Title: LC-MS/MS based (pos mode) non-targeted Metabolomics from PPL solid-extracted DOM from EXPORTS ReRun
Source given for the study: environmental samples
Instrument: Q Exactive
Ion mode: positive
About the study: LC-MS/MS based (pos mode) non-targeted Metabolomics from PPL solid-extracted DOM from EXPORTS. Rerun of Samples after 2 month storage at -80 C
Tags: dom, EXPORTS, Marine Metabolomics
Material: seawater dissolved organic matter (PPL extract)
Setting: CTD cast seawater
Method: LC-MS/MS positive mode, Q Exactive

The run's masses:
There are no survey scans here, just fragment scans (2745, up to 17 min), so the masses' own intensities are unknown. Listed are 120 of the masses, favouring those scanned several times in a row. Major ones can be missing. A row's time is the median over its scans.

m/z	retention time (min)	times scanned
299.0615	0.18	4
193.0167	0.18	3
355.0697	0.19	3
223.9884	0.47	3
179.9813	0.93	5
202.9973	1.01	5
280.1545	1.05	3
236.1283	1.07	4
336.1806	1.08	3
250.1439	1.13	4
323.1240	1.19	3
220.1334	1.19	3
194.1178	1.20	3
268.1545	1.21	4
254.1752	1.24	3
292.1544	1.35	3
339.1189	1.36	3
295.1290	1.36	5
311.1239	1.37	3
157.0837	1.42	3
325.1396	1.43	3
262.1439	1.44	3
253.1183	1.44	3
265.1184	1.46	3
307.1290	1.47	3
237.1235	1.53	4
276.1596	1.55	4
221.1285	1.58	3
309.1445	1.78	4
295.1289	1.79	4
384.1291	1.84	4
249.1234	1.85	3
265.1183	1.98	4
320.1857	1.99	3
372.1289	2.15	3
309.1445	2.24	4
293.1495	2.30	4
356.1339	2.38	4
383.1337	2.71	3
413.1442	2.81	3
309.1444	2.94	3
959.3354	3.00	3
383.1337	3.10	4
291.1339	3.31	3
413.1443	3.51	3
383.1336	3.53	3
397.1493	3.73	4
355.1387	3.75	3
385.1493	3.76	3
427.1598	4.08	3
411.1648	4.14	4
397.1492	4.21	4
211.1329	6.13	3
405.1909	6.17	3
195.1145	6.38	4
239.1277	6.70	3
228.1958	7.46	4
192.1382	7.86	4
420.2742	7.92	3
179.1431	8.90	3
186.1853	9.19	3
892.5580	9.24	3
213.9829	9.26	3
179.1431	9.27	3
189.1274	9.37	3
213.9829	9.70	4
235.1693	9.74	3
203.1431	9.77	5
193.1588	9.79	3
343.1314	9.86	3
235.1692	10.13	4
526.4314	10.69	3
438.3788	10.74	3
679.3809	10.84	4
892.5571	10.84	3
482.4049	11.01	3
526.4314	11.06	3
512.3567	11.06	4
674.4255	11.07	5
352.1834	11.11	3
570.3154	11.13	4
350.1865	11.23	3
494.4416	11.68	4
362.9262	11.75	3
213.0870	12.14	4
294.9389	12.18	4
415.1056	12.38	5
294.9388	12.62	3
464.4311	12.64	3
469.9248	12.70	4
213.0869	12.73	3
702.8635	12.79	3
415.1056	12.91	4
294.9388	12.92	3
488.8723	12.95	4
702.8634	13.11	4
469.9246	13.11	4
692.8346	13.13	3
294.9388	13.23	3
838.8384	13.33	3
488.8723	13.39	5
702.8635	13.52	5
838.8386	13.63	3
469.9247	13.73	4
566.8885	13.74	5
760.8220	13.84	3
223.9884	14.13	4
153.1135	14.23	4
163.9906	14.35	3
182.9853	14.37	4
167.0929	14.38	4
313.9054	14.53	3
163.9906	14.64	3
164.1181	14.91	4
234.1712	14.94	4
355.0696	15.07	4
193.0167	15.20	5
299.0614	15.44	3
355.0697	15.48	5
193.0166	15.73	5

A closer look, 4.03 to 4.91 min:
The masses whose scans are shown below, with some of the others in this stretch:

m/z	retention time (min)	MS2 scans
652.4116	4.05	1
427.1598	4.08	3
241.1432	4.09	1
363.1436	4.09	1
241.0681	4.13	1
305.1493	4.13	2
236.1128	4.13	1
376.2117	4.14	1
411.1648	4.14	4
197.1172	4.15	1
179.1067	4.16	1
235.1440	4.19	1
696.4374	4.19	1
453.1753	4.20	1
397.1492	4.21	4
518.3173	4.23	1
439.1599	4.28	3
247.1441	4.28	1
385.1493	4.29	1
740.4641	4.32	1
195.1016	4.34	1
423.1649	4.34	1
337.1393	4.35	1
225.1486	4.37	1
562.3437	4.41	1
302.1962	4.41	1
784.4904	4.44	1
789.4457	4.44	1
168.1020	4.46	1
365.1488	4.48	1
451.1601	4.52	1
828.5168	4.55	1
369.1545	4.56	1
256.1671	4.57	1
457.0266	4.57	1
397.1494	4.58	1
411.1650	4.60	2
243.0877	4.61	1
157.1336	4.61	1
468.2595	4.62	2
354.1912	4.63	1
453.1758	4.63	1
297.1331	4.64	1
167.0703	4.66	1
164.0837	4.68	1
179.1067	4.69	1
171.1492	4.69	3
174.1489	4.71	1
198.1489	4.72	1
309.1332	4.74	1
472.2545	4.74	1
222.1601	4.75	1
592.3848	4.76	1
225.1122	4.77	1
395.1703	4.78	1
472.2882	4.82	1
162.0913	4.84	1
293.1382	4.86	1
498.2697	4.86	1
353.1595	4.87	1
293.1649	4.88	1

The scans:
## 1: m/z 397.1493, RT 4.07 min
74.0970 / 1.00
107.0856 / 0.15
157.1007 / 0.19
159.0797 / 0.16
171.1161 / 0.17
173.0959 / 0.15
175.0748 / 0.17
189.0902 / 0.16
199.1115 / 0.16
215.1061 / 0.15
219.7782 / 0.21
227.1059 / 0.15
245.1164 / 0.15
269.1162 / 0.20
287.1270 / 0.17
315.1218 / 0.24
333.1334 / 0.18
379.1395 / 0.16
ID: Composition C19H25O9+; not identified further. A better scan would help confirm this.

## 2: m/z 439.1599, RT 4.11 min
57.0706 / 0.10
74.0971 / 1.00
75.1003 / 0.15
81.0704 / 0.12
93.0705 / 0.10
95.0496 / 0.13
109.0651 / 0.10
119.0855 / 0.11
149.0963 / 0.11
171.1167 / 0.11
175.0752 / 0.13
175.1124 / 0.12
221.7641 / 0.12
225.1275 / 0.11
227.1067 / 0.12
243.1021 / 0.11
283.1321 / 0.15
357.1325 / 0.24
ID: Tentative composition C21H27O10+.

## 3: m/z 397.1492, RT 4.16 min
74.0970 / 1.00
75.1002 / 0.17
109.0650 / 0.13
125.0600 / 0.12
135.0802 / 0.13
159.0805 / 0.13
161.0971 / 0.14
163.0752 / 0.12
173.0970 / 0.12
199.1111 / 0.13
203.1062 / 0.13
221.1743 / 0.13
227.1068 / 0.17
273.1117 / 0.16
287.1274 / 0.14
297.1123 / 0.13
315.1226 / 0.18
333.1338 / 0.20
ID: C19H25O9+; most likely C19H24O9 as [M+H]+. No structure assigned.

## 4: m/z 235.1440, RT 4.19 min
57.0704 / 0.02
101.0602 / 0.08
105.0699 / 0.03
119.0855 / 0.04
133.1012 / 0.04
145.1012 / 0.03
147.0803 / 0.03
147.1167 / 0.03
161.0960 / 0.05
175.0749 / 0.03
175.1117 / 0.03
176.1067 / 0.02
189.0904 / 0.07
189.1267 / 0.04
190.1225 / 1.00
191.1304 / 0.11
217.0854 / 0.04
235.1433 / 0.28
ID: C13H19N2O2+; most likely C13H18N2O2 as [M+H]+. No structure assigned.
Peaks: 235.1433 precursor; 191.1304 C12H17NO+•; 190.1225 C12H16NO+ (loss of CH3NO); 161.0960 C11H13O+ (loss of C2H6N2O); 101.0602 C5H9O2+ (loss of C8H10N2)

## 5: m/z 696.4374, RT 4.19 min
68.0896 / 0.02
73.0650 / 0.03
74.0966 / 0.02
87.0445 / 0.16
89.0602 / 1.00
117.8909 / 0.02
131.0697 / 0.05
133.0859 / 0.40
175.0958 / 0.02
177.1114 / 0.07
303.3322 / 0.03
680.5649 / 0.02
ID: [M+NH4]+ of C30H62O16, probably HO-PEG15-OH, OCCOCCOCCOCCOCCOCCOCCOCCOCCOCCOCCOCCOCCOCCOCCO. Likely class: Organooxygen compounds.
Peaks: 133.0859 C6H13O3+; 131.0697 C6H11O3+; 89.0602 C4H9O2+; 87.0445 C4H7O2+
Structure candidates for C30H62O16 [M+NH4]+, most likely first: HO-PEG15-OH, OCCOCCOCCOCCOCCOCCOCCOCCOCCOCCOCCOCCOCCOCCOCCO: 0.89; something else: 0.11

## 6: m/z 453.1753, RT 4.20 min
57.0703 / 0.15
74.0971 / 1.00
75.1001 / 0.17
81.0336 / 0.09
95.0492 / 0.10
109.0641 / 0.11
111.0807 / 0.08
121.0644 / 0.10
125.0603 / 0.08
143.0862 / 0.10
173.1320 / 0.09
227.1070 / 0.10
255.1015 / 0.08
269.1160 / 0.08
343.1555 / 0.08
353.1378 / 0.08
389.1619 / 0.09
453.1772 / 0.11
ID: Tentative composition C22H29O10+. A better scan would help confirm this. Some main peaks are unassigned, so the spectrum may be mixed.

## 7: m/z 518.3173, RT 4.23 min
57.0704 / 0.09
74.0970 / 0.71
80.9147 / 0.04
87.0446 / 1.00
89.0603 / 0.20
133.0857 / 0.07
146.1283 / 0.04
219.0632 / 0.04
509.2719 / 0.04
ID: Composition C22H48NO12+; not identified further. Likely class: Carboxylic acids and derivatives. A better scan would help confirm this.
Peaks: 133.0857 C6H13O3+; 89.0603 C4H9O2+; 87.0446 C4H7O2+; 57.0704 C4H9+

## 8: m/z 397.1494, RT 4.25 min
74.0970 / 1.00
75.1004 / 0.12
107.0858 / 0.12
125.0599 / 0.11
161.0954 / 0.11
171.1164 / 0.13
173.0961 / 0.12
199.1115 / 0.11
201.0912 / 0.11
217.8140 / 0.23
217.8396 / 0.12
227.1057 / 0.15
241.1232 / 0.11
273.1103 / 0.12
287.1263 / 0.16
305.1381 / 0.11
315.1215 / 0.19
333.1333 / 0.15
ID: Tentative composition C19H25O9+. A better scan would help confirm this.

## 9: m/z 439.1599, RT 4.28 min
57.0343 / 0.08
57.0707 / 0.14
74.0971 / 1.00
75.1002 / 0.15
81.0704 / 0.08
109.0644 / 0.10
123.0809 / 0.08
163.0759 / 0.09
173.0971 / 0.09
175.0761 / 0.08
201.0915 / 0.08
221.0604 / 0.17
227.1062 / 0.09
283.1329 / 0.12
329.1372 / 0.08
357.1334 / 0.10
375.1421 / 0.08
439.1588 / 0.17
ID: Tentative composition C21H27O10+. A better scan would help confirm this. Some main peaks are unassigned, so the spectrum may be mixed.

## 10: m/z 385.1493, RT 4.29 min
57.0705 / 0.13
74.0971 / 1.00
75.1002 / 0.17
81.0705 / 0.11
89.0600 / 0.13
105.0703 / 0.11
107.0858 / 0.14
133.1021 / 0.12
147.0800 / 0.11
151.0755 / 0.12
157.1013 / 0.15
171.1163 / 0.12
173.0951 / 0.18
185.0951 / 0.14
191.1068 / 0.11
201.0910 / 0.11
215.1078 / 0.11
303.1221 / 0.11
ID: C18H25O9+; most likely C18H24O9 as [M+H]+. No structure assigned. A better scan would help confirm this.
Peaks: 215.1078 C14H15O2+ (loss of C4H10O7); 201.0910 C13H13O2+ (loss of C5H12O7); 191.1068 C12H15O2+ (loss of C6H10O7); 171.1163 C13H15+; 157.1013 C12H13+; 151.0755 C9H11O2+; 147.0800 C10H11O+; 133.1021 C10H13+; 107.0858 C8H11+; 105.0703 C8H9+; 89.0600 C4H9O2+; 81.0705 C6H9+; 57.0705 C4H9+

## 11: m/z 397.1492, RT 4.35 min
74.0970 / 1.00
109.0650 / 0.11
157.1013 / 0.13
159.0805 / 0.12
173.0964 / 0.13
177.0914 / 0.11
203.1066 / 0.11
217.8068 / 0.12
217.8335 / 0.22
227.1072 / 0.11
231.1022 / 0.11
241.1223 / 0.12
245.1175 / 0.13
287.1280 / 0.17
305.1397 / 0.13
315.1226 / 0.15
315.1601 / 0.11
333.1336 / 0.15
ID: C19H25O9+; most likely C19H24O9 as [M+H]+. No structure assigned.
Peaks: 333.1336 C18H21O6+ (loss of CH2O2 + H2O); 315.1226 C18H19O5+; 305.1397 C17H21O5+ (loss of C2H4O4); 287.1280 C17H19O4+ (loss of C2H6O5); 245.1175 C15H17O3+ (loss of C4H8O6); 241.1223 C16H17O2+ (loss of C3H8O7); 231.1022 C14H15O3+ (loss of C5H10O6); 227.1072 C15H15O2+ (loss of C4H10O7); 203.1066 C13H15O2+ (loss of C6H10O7); 177.0914 C11H13O2+; 173.0964 C12H13O+; 159.0805 C11H11O+; 157.1013 C12H13+; 109.0650 C7H9O+

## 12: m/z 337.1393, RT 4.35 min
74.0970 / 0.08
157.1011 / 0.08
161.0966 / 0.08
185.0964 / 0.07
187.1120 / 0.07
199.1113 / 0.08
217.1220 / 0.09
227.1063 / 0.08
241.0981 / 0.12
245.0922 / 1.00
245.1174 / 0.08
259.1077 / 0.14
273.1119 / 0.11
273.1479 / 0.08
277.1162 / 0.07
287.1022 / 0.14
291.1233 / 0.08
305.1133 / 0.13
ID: Composition C16H21N2O6+; not identified further.
Peaks: 305.1133 C15H17N2O5+ (loss of CH4O); 259.1077 C14H15N2O3+ (loss of C2H6O3); 245.1174 C15H17O3+ (loss of CH4N2O3); 245.0922 C13H13N2O3+ (loss of C3H8O3); 241.0981 C14H13N2O2+; 227.1063 C15H15O2+ (loss of CH6N2O4); 217.1220 C14H17O2+ (loss of C2H4N2O4); 199.1113 C14H15O+ (loss of C2H6N2O5); 187.1120 C13H15O+ (loss of C3H6N2O5); 185.0964 C13H13O+ (loss of C3H8N2O5); 161.0966 C11H13O+ (loss of C5H8N2O5); 157.1011 C12H13+ (loss of C4H8N2O6); 74.0970 C4H12N+

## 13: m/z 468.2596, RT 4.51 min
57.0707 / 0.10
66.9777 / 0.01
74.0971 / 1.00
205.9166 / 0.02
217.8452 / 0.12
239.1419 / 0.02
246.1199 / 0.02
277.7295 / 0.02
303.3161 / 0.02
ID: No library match. Ranked ion formulas (unconfirmed): C24H38NO8+, score 0.26. By mass alone: 74.0971 C4H12N+.

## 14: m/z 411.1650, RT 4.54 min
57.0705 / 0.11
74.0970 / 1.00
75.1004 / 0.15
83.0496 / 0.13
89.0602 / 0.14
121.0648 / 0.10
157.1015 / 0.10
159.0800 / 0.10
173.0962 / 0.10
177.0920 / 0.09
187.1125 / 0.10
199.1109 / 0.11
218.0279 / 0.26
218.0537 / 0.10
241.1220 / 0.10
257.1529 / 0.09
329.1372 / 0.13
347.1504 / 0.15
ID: Composition C20H27O9+; not identified further. A better scan would help confirm this. Some main peaks are unassigned, so the spectrum may be mixed.

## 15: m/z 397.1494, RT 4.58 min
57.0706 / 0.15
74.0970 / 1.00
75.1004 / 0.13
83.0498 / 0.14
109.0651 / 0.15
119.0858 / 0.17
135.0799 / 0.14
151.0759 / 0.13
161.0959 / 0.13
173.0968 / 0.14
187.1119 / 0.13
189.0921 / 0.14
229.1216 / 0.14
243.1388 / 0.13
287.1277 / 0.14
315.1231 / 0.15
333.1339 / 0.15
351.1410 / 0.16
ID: C19H25O9+; most likely C19H24O9 as [M+H]+. No structure assigned.
Peaks: 333.1339 C18H21O6+ (loss of CH2O2 + H2O); 315.1231 C18H19O5+; 287.1277 C17H19O4+ (loss of C2H6O5); 243.1388 C16H19O2+ (loss of C3H6O7); 189.0921 C12H13O2+; 187.1119 C13H15O+; 173.0968 C12H13O+; 161.0959 C11H13O+; 151.0759 C9H11O2+; 135.0799 C9H11O+; 119.0858 C9H11+; 109.0651 C7H9O+; 83.0498 C5H7O+; 57.0706 C4H9+

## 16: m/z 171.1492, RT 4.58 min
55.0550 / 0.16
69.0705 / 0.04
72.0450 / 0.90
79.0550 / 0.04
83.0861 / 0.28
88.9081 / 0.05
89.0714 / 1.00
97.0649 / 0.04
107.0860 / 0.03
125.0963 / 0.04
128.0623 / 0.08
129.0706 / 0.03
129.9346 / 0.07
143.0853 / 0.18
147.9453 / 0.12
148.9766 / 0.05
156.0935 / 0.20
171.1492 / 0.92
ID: [M+H]+ of C9H18N2O; best candidate, uncertain: 3-Cyclohexyl-1,1-dimethylurea, CN(C)C(=O)NC1CCCCC1.
Peaks: 171.1492 precursor; 89.0714 C3H9N2O+ (loss of C6H10); 83.0861 C6H11+ (loss of C3H8N2O); 72.0450 C3H6NO+ (loss of C6H13N); 55.0550 C4H7+ (loss of C5H12N2O)
Structure candidates for C9H18N2O [M+H]+, most likely first: 3-Cyclohexyl-1,1-dimethylurea, CN(C)C(=O)NC1CCCCC1: 0.54; something else: 0.46

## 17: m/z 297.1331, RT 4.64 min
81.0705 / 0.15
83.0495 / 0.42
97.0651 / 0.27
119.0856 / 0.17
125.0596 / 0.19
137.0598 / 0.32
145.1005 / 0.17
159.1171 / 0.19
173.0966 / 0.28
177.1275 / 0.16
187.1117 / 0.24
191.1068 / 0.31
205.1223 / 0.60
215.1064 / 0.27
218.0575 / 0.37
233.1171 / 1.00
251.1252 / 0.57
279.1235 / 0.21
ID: C15H21O6+; most likely C15H20O6 as [M+H]+. No structure assigned.
Peaks: 279.1235 C15H19O5+ (loss of H2O); 233.1171 C14H17O3+ (loss of CH2O2 + H2O); 218.0575 C12H10O4+•; 215.1064 C14H15O2+; 205.1223 C13H17O2+ (loss of C2H4O4); 191.1068 C12H15O2+ (loss of C3H6O4); 187.1117 C13H15O+ (loss of C2H6O5); 177.1275 C12H17O+ (loss of C3H4O5); 173.0966 C12H13O+ (loss of C3H8O5); 159.1171 C12H15+ (loss of C3H6O6); 137.0598 C8H9O2+ (loss of C7H12O4); 125.0596 C7H9O2+ (loss of C8H12O4); 119.0856 C9H11+ (loss of C6H10O6); 97.0651 C6H9O+; 83.0495 C5H7O+; 81.0705 C6H9+

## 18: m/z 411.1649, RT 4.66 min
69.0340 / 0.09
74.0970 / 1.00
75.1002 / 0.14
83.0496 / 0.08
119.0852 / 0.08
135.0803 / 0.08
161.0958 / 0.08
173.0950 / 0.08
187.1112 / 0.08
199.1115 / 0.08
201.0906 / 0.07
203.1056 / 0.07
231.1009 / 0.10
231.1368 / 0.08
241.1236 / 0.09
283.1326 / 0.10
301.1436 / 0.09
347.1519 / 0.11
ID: C20H27O9+; most likely C20H26O9 as [M+H]+. No structure assigned. Some main peaks are unassigned, so the spectrum may be mixed.

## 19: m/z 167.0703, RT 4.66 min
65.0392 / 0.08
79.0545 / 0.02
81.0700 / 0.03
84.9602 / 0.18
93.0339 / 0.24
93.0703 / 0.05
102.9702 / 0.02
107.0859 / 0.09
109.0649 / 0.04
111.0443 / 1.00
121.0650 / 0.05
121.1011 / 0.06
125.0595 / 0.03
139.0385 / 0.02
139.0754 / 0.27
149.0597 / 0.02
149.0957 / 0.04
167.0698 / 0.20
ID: [M+H]+ of C9H10O3; a weak lead is 3-Ethoxy-4-hydroxybenzaldehyde, CCOc1cc(C=O)ccc1O or something close to it.
Peaks: 167.0698 precursor; 139.0754 C8H11O2+ (loss of CO); 121.0650 C8H9O+ (loss of CH2O2); 111.0443 C6H7O2+ (loss of C3H4O); 93.0703 C7H9+ (loss of C2H2O3); 93.0339 C6H5O+ (loss of C3H6O2); 65.0392 C5H5+ (loss of C4H6O3)
Structure candidates for C9H10O3 [M+H]+, most likely first: 3-Ethoxy-4-hydroxybenzaldehyde, CCOc1cc(C=O)ccc1O: 0.41; 3-phenyllactic acid, O=C(O)C(O)Cc1ccccc1: 0.09; something else: 0.50

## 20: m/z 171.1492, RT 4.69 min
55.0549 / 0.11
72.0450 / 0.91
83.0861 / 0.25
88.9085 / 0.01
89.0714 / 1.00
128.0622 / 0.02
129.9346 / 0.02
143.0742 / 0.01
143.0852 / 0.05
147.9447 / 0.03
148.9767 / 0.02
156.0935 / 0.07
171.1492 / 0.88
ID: C9H19N2O+; most likely C9H18N2O as [M+H]+. No structure assigned.
Peaks: 171.1492 precursor; 89.0714 C3H9N2O+ (loss of C6H10); 83.0861 C6H11+ (loss of C3H8N2O); 72.0450 C3H6NO+ (loss of C6H13N); 55.0549 C4H7+ (loss of C5H12N2O)
Structure candidates for C9H18N2O [M+H]+, most likely first: 3-Cyclohexyl-1,1-dimethylurea, CN(C)C(=O)NC1CCCCC1: 0.14; something else: 0.86

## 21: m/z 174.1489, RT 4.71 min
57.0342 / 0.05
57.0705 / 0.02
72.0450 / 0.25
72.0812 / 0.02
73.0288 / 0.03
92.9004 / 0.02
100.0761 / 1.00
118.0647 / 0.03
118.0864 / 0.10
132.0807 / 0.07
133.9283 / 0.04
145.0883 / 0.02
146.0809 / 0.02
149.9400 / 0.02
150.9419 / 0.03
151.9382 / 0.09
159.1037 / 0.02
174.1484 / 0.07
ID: C9H20NO2+; most likely C9H19NO2 as [M+H]+. No structure assigned.
Peaks: 174.1484 precursor; 118.0864 C5H12NO2+ (loss of C4H8); 100.0761 C5H10NO+ (loss of C4H10O); 72.0450 C3H6NO+ (loss of C6H14O); 57.0342 C3H5O+ (loss of C6H15NO)

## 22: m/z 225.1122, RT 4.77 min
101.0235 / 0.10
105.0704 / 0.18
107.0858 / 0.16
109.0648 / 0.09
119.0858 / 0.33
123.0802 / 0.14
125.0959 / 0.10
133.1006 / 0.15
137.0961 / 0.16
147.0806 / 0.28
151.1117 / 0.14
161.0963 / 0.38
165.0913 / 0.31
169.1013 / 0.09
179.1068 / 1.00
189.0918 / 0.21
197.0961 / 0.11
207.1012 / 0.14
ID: C12H17O4+; most likely C12H16O4 as [M+H]+. No structure assigned.
Peaks: 207.1012 C12H15O3+ (loss of H2O); 189.0918 C12H13O2+ (loss of 2 H2O); 179.1068 C11H15O2+ (loss of CH2O2); 165.0913 C10H13O2+ (loss of C2H4O2); 161.0963 C11H13O+ (loss of CH2O2 + H2O); 151.1117 C10H15O+ (loss of C2H2O3); 147.0806 C10H11O+ (loss of C2H6O3); 137.0961 C9H13O+ (loss of C3H4O3); 133.1006 C10H13+ (loss of C2H4O4); 125.0959 C8H13O+ (loss of C4H4O3); 123.0802 C8H11O+ (loss of C4H6O3); 119.0858 C9H11+ (loss of C3H6O4); 109.0648 C7H9O+ (loss of C5H8O3); 107.0858 C8H11+ (loss of C4H6O4); 105.0704 C8H9+ (loss of C4H8O4); 101.0235 C4H5O3+ (loss of C8H12O)

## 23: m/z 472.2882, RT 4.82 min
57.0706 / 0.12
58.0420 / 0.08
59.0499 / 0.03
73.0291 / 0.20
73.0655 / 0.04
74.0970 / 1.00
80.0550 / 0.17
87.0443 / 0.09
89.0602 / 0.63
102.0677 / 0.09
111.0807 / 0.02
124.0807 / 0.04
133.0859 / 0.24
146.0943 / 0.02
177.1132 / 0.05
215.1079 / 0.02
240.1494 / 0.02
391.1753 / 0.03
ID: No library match. No confident formula. By mass alone: 133.0859 C6H13O3+, 89.0602 C4H9O2+, 87.0443 C4H7O2+, 74.0970 C4H12N+. Often a marker: 133.0859 (polyethylene glycol unit), 89.0602 (polyethylene glycol unit); isomers are possible.

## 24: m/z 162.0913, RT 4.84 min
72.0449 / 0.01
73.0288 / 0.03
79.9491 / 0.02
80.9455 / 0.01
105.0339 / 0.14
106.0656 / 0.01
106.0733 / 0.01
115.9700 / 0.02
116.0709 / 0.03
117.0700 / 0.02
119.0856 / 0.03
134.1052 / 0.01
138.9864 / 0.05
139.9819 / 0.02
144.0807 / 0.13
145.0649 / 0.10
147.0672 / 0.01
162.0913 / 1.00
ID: C10H12NO+; most likely C10H11NO as [M+H]+. No structure assigned.
Peaks: 162.0913 precursor; 145.0649 C10H9O+ (loss of NH3); 144.0807 C10H10N+ (loss of H2O); 119.0856 C9H11+ (loss of HNCO); 117.0700 C9H9+ (loss of CH3NO); 106.0656 C7H8N+ (loss of C3H4O); 105.0339 C7H5O+ (loss of C3H7N); 72.0449 C3H6NO+ (loss of C7H6)

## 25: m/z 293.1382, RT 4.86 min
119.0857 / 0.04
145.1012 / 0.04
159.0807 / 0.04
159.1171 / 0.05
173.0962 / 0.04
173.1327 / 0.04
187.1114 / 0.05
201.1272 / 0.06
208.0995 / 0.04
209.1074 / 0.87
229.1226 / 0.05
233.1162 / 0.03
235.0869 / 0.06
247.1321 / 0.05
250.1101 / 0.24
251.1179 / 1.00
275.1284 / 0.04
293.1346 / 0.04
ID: Composition C16H21O5+; not identified further. A better scan would help confirm this. Some main peaks are unassigned, so the spectrum may be mixed.

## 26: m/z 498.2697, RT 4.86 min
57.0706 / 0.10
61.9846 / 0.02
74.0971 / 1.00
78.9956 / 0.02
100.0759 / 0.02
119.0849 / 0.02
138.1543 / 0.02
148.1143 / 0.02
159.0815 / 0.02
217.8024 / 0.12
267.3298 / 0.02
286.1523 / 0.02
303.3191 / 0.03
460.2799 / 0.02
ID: Composition C25H40NO9+; not identified further. Another ion of the same compound would help confirm this.
Peaks: 74.0971 C4H12N+; 57.0706 C4H9+

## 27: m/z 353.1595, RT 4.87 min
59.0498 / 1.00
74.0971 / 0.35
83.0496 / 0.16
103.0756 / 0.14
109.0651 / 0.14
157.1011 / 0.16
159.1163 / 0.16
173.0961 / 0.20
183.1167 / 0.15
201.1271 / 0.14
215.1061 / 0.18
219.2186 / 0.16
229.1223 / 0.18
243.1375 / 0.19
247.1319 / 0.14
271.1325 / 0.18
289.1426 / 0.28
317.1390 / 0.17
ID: C18H25O7+; most likely C18H24O7 as [M+H]+. No structure assigned.
Peaks: 317.1390 C18H21O5+ (loss of 2 H2O); 229.1223 C15H17O2+ (loss of C3H8O5); 201.1271 C14H17O+ (loss of C4H8O6); 183.1167 C14H15+ (loss of C4H10O7); 173.0961 C12H13O+ (loss of C6H12O6); 159.1163 C12H15+ (loss of C6H10O7); 157.1011 C12H13+ (loss of C6H12O7); 109.0651 C7H9O+; 103.0756 C5H11O2+; 83.0496 C5H7O+; 59.0498 C3H7O+

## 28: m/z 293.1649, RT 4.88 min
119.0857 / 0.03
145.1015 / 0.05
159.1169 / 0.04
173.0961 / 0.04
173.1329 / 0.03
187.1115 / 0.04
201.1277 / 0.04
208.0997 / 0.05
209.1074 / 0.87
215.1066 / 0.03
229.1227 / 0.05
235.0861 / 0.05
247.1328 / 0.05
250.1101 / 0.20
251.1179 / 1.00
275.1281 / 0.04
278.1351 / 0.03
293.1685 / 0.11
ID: Tentative composition C19H21N2O+.
Peaks: 293.1685 precursor; 251.1179 C16H15N2O+ (loss of C3H6); 250.1101 C16H14N2O+•; 209.1074 C14H13N2+ (loss of C5H8O); 145.1015 C11H13+ (loss of C8H8N2O)

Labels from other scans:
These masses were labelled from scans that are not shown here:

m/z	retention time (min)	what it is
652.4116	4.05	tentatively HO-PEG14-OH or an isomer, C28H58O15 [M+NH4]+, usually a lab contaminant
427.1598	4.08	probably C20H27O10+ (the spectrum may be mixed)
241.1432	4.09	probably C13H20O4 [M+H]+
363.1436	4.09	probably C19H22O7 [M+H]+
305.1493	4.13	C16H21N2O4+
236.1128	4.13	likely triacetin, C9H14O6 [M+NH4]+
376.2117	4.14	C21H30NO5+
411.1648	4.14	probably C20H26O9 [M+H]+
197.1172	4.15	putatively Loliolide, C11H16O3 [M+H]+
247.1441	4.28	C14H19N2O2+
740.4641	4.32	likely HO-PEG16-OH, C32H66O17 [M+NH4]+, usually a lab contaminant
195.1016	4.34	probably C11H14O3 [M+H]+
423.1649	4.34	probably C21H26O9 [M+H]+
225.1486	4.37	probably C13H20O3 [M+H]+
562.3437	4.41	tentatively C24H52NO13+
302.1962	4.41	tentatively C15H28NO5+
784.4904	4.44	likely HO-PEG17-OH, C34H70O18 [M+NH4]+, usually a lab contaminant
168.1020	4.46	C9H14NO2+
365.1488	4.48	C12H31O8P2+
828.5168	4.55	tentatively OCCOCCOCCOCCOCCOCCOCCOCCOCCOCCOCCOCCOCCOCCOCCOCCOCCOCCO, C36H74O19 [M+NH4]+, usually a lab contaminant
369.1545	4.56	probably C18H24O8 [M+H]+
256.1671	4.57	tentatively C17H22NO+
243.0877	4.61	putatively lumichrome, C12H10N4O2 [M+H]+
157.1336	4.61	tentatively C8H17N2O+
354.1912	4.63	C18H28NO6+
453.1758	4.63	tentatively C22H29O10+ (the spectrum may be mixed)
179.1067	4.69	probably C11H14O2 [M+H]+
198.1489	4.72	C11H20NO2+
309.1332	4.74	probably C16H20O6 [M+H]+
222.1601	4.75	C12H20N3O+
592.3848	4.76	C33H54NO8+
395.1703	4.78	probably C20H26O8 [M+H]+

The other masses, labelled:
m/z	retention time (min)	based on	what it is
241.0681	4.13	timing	probably [M+Na]+ of the molecule that gives 236.1128 (likely triacetin)
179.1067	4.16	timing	probably [M+H-H2O]+ of the molecule that gives 197.1172 (putatively Loliolide)
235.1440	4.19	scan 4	probably C13H18N2O2 [M+H]+
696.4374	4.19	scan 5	likely HO-PEG15-OH, C30H62O16 [M+NH4]+, usually a lab contaminant
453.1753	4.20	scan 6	tentatively C22H29O10+ (the spectrum may be mixed)
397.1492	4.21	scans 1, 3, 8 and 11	probably C19H24O9 [M+H]+
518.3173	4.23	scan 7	probably C22H48NO12+
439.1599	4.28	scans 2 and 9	tentatively C21H27O10+
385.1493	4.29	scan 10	probably C18H24O9 [M+H]+
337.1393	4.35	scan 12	C16H21N2O6+
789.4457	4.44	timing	probably [M+Na]+ of the molecule that gives 784.4904 (likely HO-PEG17-OH), usually a lab contaminant
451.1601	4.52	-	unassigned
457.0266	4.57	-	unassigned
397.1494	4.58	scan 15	probably C19H24O9 [M+H]+
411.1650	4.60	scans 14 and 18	probably C20H26O9 [M+H]+ (the spectrum may be mixed)
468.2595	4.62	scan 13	unassigned
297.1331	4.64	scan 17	probably C15H20O6 [M+H]+
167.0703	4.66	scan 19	tentatively 3-Ethoxy-4-hydroxybenzaldehyde or an isomer, C9H10O3 [M+H]+
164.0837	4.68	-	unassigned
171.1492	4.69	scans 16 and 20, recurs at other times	tentatively 3-Cyclohexyl-1,1-dimethylurea, C9H18N2O [M+H]+ (perhaps background, or a peak's tail)
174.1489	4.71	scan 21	probably C9H19NO2 [M+H]+
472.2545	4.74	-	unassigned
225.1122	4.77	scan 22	probably C12H16O4 [M+H]+
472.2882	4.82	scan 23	unassigned
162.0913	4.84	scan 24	probably C10H11NO [M+H]+
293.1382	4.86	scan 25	probably C16H21O5+ (the spectrum may be mixed)
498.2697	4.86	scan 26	probably C25H40NO9+
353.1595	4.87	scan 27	probably C18H24O7 [M+H]+
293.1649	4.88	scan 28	tentatively C19H21N2O+

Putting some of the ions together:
- At 4.13 min, 2 masses probably come from one molecule, likely triacetin (C9H14O6): 236.1128 [M+NH4]+ and 241.0681 [M+Na]+.
- At 4.15 min, 2 masses probably come from one molecule, putatively Loliolide (C11H16O3): 197.1172 [M+H]+ and 179.1067 [M+H-H2O]+.
- At 4.44 min, 2 masses probably come from one molecule, likely HO-PEG17-OH (C34H70O18), usually a lab contaminant: 784.4904 [M+NH4]+ and 789.4457 [M+Na]+.